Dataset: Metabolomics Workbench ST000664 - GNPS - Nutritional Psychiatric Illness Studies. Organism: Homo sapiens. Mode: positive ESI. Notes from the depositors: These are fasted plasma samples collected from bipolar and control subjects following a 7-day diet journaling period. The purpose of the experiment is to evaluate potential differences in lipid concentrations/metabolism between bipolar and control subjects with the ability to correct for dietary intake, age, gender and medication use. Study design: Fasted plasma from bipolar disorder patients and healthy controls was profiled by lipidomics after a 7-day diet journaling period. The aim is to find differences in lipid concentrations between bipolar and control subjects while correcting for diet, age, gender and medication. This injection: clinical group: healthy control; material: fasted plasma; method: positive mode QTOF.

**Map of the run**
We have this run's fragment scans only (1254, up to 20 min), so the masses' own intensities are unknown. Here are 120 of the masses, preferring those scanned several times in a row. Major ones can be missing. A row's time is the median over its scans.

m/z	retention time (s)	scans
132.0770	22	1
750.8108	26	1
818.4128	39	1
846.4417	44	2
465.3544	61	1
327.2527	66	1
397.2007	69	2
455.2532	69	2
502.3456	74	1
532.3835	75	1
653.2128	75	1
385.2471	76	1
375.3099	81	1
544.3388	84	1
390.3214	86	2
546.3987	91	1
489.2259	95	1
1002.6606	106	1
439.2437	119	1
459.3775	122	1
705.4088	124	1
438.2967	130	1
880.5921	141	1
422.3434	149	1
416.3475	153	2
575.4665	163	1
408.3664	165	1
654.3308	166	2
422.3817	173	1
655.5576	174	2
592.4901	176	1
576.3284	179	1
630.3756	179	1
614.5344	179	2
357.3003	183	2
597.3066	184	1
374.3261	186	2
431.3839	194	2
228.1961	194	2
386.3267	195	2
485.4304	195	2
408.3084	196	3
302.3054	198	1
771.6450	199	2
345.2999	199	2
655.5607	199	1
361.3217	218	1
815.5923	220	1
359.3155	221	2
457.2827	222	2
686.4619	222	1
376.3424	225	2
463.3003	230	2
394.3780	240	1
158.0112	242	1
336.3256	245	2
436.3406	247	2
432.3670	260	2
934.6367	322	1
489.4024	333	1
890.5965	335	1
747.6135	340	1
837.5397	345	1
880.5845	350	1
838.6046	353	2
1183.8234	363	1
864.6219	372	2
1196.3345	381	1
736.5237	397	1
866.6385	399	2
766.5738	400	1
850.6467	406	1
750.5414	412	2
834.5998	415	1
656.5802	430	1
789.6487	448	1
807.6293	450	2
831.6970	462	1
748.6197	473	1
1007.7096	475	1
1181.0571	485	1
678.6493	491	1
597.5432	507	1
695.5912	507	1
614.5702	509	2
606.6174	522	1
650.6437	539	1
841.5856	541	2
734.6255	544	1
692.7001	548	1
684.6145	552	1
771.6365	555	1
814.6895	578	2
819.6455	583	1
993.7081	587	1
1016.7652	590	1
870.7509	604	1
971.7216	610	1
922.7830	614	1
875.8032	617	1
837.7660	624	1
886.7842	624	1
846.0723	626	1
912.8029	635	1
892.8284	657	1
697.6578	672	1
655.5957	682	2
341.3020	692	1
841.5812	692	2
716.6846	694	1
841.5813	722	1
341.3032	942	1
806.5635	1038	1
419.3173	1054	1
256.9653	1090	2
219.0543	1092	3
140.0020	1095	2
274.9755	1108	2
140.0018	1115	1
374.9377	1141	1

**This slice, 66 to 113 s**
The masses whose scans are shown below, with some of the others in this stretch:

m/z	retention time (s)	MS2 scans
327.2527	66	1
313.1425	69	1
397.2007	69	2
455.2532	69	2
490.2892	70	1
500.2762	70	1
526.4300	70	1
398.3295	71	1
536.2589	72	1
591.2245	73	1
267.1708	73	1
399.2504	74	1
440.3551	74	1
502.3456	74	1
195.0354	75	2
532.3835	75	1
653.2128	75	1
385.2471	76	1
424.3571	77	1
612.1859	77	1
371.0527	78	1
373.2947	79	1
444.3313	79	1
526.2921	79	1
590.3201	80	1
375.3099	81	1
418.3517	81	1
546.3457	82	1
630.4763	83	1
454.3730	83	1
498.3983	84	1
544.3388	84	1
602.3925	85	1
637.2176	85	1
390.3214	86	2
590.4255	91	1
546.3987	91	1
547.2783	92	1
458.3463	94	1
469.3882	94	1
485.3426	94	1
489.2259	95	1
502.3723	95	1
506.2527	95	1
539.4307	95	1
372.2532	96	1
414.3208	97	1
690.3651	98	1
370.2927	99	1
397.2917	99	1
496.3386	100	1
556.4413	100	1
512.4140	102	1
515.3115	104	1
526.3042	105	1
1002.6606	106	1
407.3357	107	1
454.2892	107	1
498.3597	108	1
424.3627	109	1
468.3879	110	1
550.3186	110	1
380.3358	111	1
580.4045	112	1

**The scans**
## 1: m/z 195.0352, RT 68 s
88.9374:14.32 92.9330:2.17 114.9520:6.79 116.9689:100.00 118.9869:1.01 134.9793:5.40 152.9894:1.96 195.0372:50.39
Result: Likely inorganic or metal-containing ion. Estimated probability 0.80.

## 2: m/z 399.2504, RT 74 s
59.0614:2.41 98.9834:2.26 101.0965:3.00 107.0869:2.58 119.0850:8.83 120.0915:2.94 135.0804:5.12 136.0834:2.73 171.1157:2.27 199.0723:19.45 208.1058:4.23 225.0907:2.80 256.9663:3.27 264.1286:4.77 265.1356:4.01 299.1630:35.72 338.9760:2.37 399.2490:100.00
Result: [M+H]+ of C18H39O7P; best candidate, uncertain: Tri(butoxyethyl)phosphate, CCCCOCCOP(=O)(OCCOCCCC)OCCOCCCC. Estimated probability 0.56. Likely class: Organic phosphoric acids and derivatives.
Candidates for C18H39O7P [M+H]+, with the chance of each: Tri(butoxyethyl)phosphate, CCCCOCCOP(=O)(OCCOCCCC)OCCOCCCC: 0.64; tris[1-(2-methylpropoxy)ethyl] phosphate, CC(C)COC(C)OP(=O)(OC(C)OCC(C)C)OC(C)OCC(C)C: 0.11; none of these: 0.25
Peak formulas, by exact mass: 98.9834: H4O4P+; 101.0965: C6H13O+; 119.0850: C9H11+; 135.0804: C9H11O+; 199.0723: C6H16O5P+; 299.1630: C12H28O6P+ (C6H12O lost); 399.2490: C18H40O7P+ precursor

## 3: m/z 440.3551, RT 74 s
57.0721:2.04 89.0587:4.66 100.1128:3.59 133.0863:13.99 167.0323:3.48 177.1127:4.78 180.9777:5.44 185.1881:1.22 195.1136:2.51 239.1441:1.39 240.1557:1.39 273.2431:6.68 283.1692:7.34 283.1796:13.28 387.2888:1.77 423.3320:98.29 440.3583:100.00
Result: Likely formula C22H46O7 ([M+NH4]+, ion C22H50NO7+). A better scan would help confirm this. Estimated probability 0.79.
Candidates for C22H46O7 [M+NH4]+, with the chance of each: CCCCCCCCCCOCCOCCOCCOCCOCCOCCO: 0.44; CC(C)CCCCCCCOCCOCCOCCOCCOCCOCCO: 0.04; none of these: 0.52
Peak formulas, by exact mass: 133.0863: C6H13O3+; 177.1127: C8H17O4+; 423.3320: C22H47O7+ (NH3 lost); 440.3583: C22H50NO7+ precursor

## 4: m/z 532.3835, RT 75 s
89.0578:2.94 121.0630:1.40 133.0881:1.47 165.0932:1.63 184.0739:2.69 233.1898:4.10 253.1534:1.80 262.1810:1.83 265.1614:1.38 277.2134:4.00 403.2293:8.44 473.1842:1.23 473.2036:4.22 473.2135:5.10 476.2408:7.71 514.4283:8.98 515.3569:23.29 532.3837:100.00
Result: The ion is C28H54NO8+. A better scan would help confirm this.

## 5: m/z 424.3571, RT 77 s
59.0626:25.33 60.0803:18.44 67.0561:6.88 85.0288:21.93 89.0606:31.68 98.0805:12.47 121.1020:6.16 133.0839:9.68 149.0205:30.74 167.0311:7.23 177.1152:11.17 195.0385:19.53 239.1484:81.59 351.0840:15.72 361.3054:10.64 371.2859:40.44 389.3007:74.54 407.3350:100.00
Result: Small ions: 121.1020 C9H13+, 89.0606 C4H9O2+, 85.0288 C4H5O2+, 60.0803 C3H10N+. Commonly read as 89.0606 (polyethylene glycol unit), 85.0288 (the acylcarnitine marker), though other structures fit.

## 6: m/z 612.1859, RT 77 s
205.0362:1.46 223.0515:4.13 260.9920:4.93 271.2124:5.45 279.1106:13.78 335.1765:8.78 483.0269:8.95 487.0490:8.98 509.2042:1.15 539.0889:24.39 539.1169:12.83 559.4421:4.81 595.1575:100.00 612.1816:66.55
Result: Not annotated.

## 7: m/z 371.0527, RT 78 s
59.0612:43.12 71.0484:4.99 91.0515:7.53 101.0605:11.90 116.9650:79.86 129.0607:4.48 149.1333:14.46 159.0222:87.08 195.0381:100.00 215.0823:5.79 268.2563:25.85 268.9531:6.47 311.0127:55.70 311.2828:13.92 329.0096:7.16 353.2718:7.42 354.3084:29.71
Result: Likely metal adduct ion. A better scan would help confirm this. Estimated probability 0.74.

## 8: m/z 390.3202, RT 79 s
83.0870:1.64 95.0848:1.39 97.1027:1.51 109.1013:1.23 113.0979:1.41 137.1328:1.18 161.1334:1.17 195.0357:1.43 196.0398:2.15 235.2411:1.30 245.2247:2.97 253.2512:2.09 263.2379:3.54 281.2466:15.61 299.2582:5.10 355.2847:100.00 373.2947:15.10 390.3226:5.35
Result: Likely formula C21H40O5 ([M+NH4]+, ion C21H44NO5+). Estimated probability 0.99. Likely class: Glycerolipids.
Peak formulas, by exact mass: 281.2466: C18H33O2+; 299.2582: C18H35O3+ (C3H9NO2 lost); 355.2847: C21H39O4+ (H2O + NH3 lost); 373.2947: C21H41O5+ (NH3 lost); 390.3226: C21H44NO5+ precursor

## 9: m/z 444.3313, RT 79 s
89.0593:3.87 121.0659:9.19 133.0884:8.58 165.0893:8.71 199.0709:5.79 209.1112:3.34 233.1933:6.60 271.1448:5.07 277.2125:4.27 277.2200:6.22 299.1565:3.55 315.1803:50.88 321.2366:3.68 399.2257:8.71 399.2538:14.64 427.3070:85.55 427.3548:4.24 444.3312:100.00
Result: [M+NH4]+ of C24H42O6; best candidate, uncertain: CC(C)(C)CC(C)(C)c1ccc(OCCOCCOCCOCCOCCO)cc1. Estimated probability 0.70. Likely class: Benzene and substituted derivatives. A better scan would help confirm this.
Candidates for C24H42O6 [M+NH4]+, with the chance of each: CC(C)(C)CC(C)(C)c1ccc(OCCOCCOCCOCCOCCO)cc1: 0.70; CCCCCC(C)(C)c1ccc(OCCOCCOCCOCCOCCO)cc1: 0.03; none of these: 0.27
Peak formulas, by exact mass: 315.1803: C16H27O6+ (C8H19N lost); 427.3070: C24H43O6+ (NH3 lost); 444.3312: C24H46NO6+ precursor

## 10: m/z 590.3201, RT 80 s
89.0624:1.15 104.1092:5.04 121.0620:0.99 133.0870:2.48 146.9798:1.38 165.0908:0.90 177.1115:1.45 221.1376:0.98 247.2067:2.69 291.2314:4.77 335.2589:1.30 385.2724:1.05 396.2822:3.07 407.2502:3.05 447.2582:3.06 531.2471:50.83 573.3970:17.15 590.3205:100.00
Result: Tentatively the lipid LPC 22:6 (C30H50NO7P, [M+Na]+). Estimated probability 0.61.
Peak formulas, by exact mass: 247.2067: C17H27O+; 531.2471: C27H41NaO7P+ (C3H9N lost); 590.3205: C30H50NNaO7P+ precursor

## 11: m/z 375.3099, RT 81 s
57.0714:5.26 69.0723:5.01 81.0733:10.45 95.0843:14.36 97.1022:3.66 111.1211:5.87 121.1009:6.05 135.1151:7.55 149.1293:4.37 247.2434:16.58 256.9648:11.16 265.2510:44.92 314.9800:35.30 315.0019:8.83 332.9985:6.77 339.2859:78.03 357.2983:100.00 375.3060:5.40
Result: The ion is C21H43O5+. This ion alone may not settle the call.

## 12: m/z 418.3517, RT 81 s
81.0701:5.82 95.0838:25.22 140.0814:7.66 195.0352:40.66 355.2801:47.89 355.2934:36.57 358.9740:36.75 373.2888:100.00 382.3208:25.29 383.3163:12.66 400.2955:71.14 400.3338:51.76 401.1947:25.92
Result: Mass differences fit H2O + NH3 to 383.3163. Small ions: 140.0814 C6H10N3O+, 81.0701 C6H9+.

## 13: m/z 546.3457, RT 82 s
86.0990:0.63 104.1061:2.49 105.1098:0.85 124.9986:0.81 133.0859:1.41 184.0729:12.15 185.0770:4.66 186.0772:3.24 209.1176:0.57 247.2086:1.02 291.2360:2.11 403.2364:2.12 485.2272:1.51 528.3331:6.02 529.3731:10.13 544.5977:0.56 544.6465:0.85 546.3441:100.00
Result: Ion formula probably C28H51NO7P+. What was isolated is the M+2 isotope of that ion.

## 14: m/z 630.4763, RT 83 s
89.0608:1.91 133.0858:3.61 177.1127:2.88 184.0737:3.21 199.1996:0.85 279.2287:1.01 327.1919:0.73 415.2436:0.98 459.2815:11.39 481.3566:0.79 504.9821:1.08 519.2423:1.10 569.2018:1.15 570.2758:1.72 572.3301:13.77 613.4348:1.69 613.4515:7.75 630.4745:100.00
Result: Likely formula C31H64O11 ([M+NH4]+, ion C31H68NO11+). Estimated probability 0.72. Likely class: Organooxygen compounds.
Candidates for C31H64O11 [M+NH4]+, with the chance of each: CCCCCCCCCCCOCCOCCOCCOCCOCCOCCOCCOCCOCCOCCO: 0.48; CCCCCC(CCCCC)OCCOCCOCCOCCOCCOCCOCCOCCOCCOCCO: 0.03; none of these: 0.49
Peak formulas, by exact mass: 133.0858: C6H13O3+; 177.1127: C8H17O4+; 459.2815: C20H43O11+ (C11H25N lost); 613.4515: C31H65O11+ (NH3 lost); 630.4745: C31H68NO11+ precursor

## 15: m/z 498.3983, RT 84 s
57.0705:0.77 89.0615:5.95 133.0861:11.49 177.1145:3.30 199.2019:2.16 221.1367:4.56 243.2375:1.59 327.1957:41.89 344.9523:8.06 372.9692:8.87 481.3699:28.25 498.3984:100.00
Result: The ion is C25H56NO8+. A better scan would help confirm this.

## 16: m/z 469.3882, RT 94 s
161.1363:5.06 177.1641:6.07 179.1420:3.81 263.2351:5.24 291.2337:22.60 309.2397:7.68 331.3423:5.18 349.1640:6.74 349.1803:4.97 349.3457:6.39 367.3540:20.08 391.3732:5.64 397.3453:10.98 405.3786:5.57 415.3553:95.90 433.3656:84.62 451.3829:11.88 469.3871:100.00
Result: Ranked ion formulas (unconfirmed): C28H53O5+ 0.70. If right, neutral C28H52O5, [M+H]+. Assuming C28H53O5+: assigned product ions: 433.3656 C28H49O3+, 415.3553 C28H47O2+, 397.3453 C28H45O+, 349.3457 C24H45O+, 177.1641 C13H21+.

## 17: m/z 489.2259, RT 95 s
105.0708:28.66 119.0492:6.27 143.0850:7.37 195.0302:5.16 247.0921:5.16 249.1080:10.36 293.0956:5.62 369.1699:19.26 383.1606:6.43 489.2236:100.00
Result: Small ions: 143.0850 C11H11+, 105.0708 C8H9+.

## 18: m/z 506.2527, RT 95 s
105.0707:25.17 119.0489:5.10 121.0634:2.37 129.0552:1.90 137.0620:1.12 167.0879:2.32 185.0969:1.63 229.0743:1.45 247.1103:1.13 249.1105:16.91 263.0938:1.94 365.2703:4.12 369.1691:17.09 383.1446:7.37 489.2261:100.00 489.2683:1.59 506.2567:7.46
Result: Ion formula probably C30H36NO6+. Estimated probability 0.57.
Peak formulas, by exact mass: 105.0707: C8H9+; 119.0489: C8H7O+; 369.1691: C22H25O5+ (C8H11NO lost); 489.2261: C30H33O6+ (NH3 lost); 506.2567: C30H36NO6+ precursor

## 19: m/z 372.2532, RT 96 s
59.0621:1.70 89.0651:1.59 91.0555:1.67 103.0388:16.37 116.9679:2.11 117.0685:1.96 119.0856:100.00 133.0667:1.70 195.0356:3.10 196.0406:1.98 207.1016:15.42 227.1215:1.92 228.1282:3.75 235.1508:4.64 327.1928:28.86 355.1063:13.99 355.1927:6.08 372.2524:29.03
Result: Small ions: 119.0856 C9H11+, 103.0388 C4H7O3+.

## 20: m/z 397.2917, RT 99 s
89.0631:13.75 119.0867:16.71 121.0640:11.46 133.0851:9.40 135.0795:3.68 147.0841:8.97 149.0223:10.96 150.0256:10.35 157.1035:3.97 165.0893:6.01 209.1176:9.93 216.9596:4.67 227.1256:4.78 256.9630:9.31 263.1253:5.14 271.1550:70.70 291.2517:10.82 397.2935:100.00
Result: Ranked ion formulas (unconfirmed): C23H41O5+ 0.10.

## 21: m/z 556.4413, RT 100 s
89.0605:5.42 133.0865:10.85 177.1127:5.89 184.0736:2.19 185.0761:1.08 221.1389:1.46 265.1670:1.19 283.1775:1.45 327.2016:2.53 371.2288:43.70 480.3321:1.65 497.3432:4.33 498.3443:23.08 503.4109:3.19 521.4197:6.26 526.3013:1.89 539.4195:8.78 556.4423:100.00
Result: Tentatively Octaethylene glycol monododecyl ether, CCCCCCCCCCCCOCCOCCOCCOCCOCCOCCOCCOCCO or a related isomer (C28H58O9, [M+NH4]+). Estimated probability 0.60. Likely class: Organooxygen compounds.
Peak formulas, by exact mass: 89.0605: C4H9O2+; 133.0865: C6H13O3+; 177.1127: C8H17O4+; 327.2016: C14H31O8+; 371.2288: C16H35O9+ (C12H27N lost); 556.4423: C28H62NO9+ precursor

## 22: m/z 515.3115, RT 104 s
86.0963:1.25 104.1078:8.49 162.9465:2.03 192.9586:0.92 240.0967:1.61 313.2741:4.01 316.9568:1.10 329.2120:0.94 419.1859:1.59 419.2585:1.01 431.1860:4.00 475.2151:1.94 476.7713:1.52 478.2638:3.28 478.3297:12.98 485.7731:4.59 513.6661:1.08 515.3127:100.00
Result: Small ions: 104.1078 C5H14NO+, 86.0963 C5H12N+. Commonly read as 104.1078 (choline), though other structures fit.

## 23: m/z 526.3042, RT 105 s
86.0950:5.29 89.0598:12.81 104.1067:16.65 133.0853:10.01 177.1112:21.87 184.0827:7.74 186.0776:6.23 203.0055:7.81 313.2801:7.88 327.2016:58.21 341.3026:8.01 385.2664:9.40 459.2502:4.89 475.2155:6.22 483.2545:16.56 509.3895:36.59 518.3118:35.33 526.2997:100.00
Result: Small ions: 104.1067 C5H14NO+, 89.0598 C4H9O2+. Commonly read as 104.1067 (choline), 89.0598 (polyethylene glycol unit), though other structures fit.

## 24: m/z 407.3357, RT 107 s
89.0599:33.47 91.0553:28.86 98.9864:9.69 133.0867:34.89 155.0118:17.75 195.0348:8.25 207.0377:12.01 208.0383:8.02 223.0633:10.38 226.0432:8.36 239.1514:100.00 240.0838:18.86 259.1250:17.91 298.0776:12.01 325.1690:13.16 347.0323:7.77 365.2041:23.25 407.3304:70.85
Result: Small ions: 133.0867 C6H13O3+, 89.0599 C4H9O2+. Commonly read as 133.0867 (polyethylene glycol unit), 89.0599 (polyethylene glycol unit), though other structures fit.

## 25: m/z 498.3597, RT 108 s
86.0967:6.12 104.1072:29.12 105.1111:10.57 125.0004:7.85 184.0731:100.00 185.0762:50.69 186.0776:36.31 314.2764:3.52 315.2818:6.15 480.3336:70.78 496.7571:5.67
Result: Small ions: 104.1072 C5H14NO+, 86.0967 C5H12N+. Commonly read as 104.1072 (choline), though other structures fit.

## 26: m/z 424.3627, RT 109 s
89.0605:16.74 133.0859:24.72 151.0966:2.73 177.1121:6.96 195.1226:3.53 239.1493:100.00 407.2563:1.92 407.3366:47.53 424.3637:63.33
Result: Likely Laureth-5, CCCCCCCCCCCCOCCOCCOCCOCCOCCO or a close isomer (C22H46O6, [M+NH4]+). Estimated probability 0.78. Likely class: Organooxygen compounds.
Peak formulas, by exact mass: 239.1493: C10H23O6+ (C12H27N lost); 407.3366: C22H47O6+ (NH3 lost); 424.3637: C22H50NO6+ precursor

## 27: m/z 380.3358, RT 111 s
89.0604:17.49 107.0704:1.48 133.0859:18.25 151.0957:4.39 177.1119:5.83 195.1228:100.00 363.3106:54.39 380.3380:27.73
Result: Likely 3,6,9,12-Tetraoxatetracosan-1-ol, CCCCCCCCCCCCOCCOCCOCCOCCO or a close isomer (C20H42O5, [M+NH4]+). Estimated probability 0.79. Likely class: Organooxygen compounds.
Peak formulas, by exact mass: 151.0957: C6H15O4+; 195.1228: C8H19O5+ (C12H27N lost); 363.3106: C20H43O5+ (NH3 lost); 380.3380: C20H46NO5+ precursor

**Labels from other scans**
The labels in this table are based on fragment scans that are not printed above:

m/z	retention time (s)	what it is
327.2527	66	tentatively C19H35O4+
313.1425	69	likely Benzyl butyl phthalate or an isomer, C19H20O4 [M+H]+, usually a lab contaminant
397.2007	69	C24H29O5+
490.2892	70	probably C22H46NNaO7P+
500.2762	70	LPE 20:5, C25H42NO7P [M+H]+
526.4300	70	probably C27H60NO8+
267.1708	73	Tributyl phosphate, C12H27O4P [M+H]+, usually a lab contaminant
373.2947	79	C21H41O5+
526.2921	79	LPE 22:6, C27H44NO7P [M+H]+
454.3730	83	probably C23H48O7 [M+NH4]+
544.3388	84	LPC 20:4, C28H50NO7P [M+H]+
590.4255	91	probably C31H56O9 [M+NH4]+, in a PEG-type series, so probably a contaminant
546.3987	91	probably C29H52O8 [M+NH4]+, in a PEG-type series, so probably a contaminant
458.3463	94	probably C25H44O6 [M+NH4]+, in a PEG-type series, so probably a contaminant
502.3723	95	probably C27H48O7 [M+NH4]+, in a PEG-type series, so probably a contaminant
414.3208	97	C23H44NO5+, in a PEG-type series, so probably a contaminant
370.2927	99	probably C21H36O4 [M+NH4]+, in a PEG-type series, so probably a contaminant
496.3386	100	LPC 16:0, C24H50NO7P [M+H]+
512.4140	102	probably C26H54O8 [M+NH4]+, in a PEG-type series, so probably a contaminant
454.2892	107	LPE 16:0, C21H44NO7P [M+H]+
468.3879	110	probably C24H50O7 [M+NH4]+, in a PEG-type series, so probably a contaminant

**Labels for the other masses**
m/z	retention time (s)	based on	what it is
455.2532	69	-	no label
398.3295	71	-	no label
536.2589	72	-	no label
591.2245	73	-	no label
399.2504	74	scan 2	tentatively Tri(butoxyethyl)phosphate, C18H39O7P [M+H]+, usually a lab contaminant
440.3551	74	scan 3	probably C22H46O7 [M+NH4]+
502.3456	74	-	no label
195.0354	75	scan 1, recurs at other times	probably an inorganic or metal-containing ion (perhaps background, or a peak's tail)
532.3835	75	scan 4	probably C28H54NO8+
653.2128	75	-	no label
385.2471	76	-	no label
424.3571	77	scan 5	no label
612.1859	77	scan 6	no label
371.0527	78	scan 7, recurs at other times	probably a metal adduct ion (perhaps background, or a peak's tail)
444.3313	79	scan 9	tentatively CC(C)(C)CC(C)(C)c1ccc(OCCOCCOCCOCCOCCO)cc1, C24H42O6 [M+NH4]+, usually a lab contaminant
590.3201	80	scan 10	tentatively LPC 22:6, C30H50NO7P [M+Na]+
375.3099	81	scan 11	probably C21H43O5+
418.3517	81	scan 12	no label
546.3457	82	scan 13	perhaps an isotope peak of C28H51NO7P+
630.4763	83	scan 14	probably C31H64O11 [M+NH4]+
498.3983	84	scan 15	probably C25H56NO8+
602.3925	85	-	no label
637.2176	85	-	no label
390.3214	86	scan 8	probably C21H40O5 [M+NH4]+
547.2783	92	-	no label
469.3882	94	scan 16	no label
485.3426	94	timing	probably [M+H]+ of the molecule that gives 502.3723 (C27H48O7), in a PEG-type series, so probably a contaminant
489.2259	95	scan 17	no label
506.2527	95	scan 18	tentatively C30H36NO6+
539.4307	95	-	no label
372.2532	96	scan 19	no label
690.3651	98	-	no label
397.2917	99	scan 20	no label
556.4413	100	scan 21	tentatively Octaethylene glycol monododecyl ether or an isomer, C28H58O9 [M+NH4]+, usually a lab contaminant
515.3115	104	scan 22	no label
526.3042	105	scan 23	no label
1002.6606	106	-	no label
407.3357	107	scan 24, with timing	probably [M+H]+ of the molecule that gives 424.3627 (likely Laureth-5 or an isomer), usually a lab contaminant
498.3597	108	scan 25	no label
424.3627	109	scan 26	likely Laureth-5 or an isomer, C22H46O6 [M+NH4]+, usually a lab contaminant
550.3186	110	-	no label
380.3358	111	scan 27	likely 3,6,9,12-Tetraoxatetracosan-1-ol or an isomer, C20H42O5 [M+NH4]+, usually a lab contaminant
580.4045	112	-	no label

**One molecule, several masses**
- At 95 s, 2 masses probably come from one molecule, C27H48O7, in a PEG-type series, so probably a contaminant: 502.3723 [M+NH4]+ and 485.3426 [M+H]+.
- At 109 s, 2 masses probably come from one molecule, likely Laureth-5 or an isomer (C22H46O6), usually a lab contaminant: 424.3627 [M+NH4]+ and 407.3357 [M+H]+.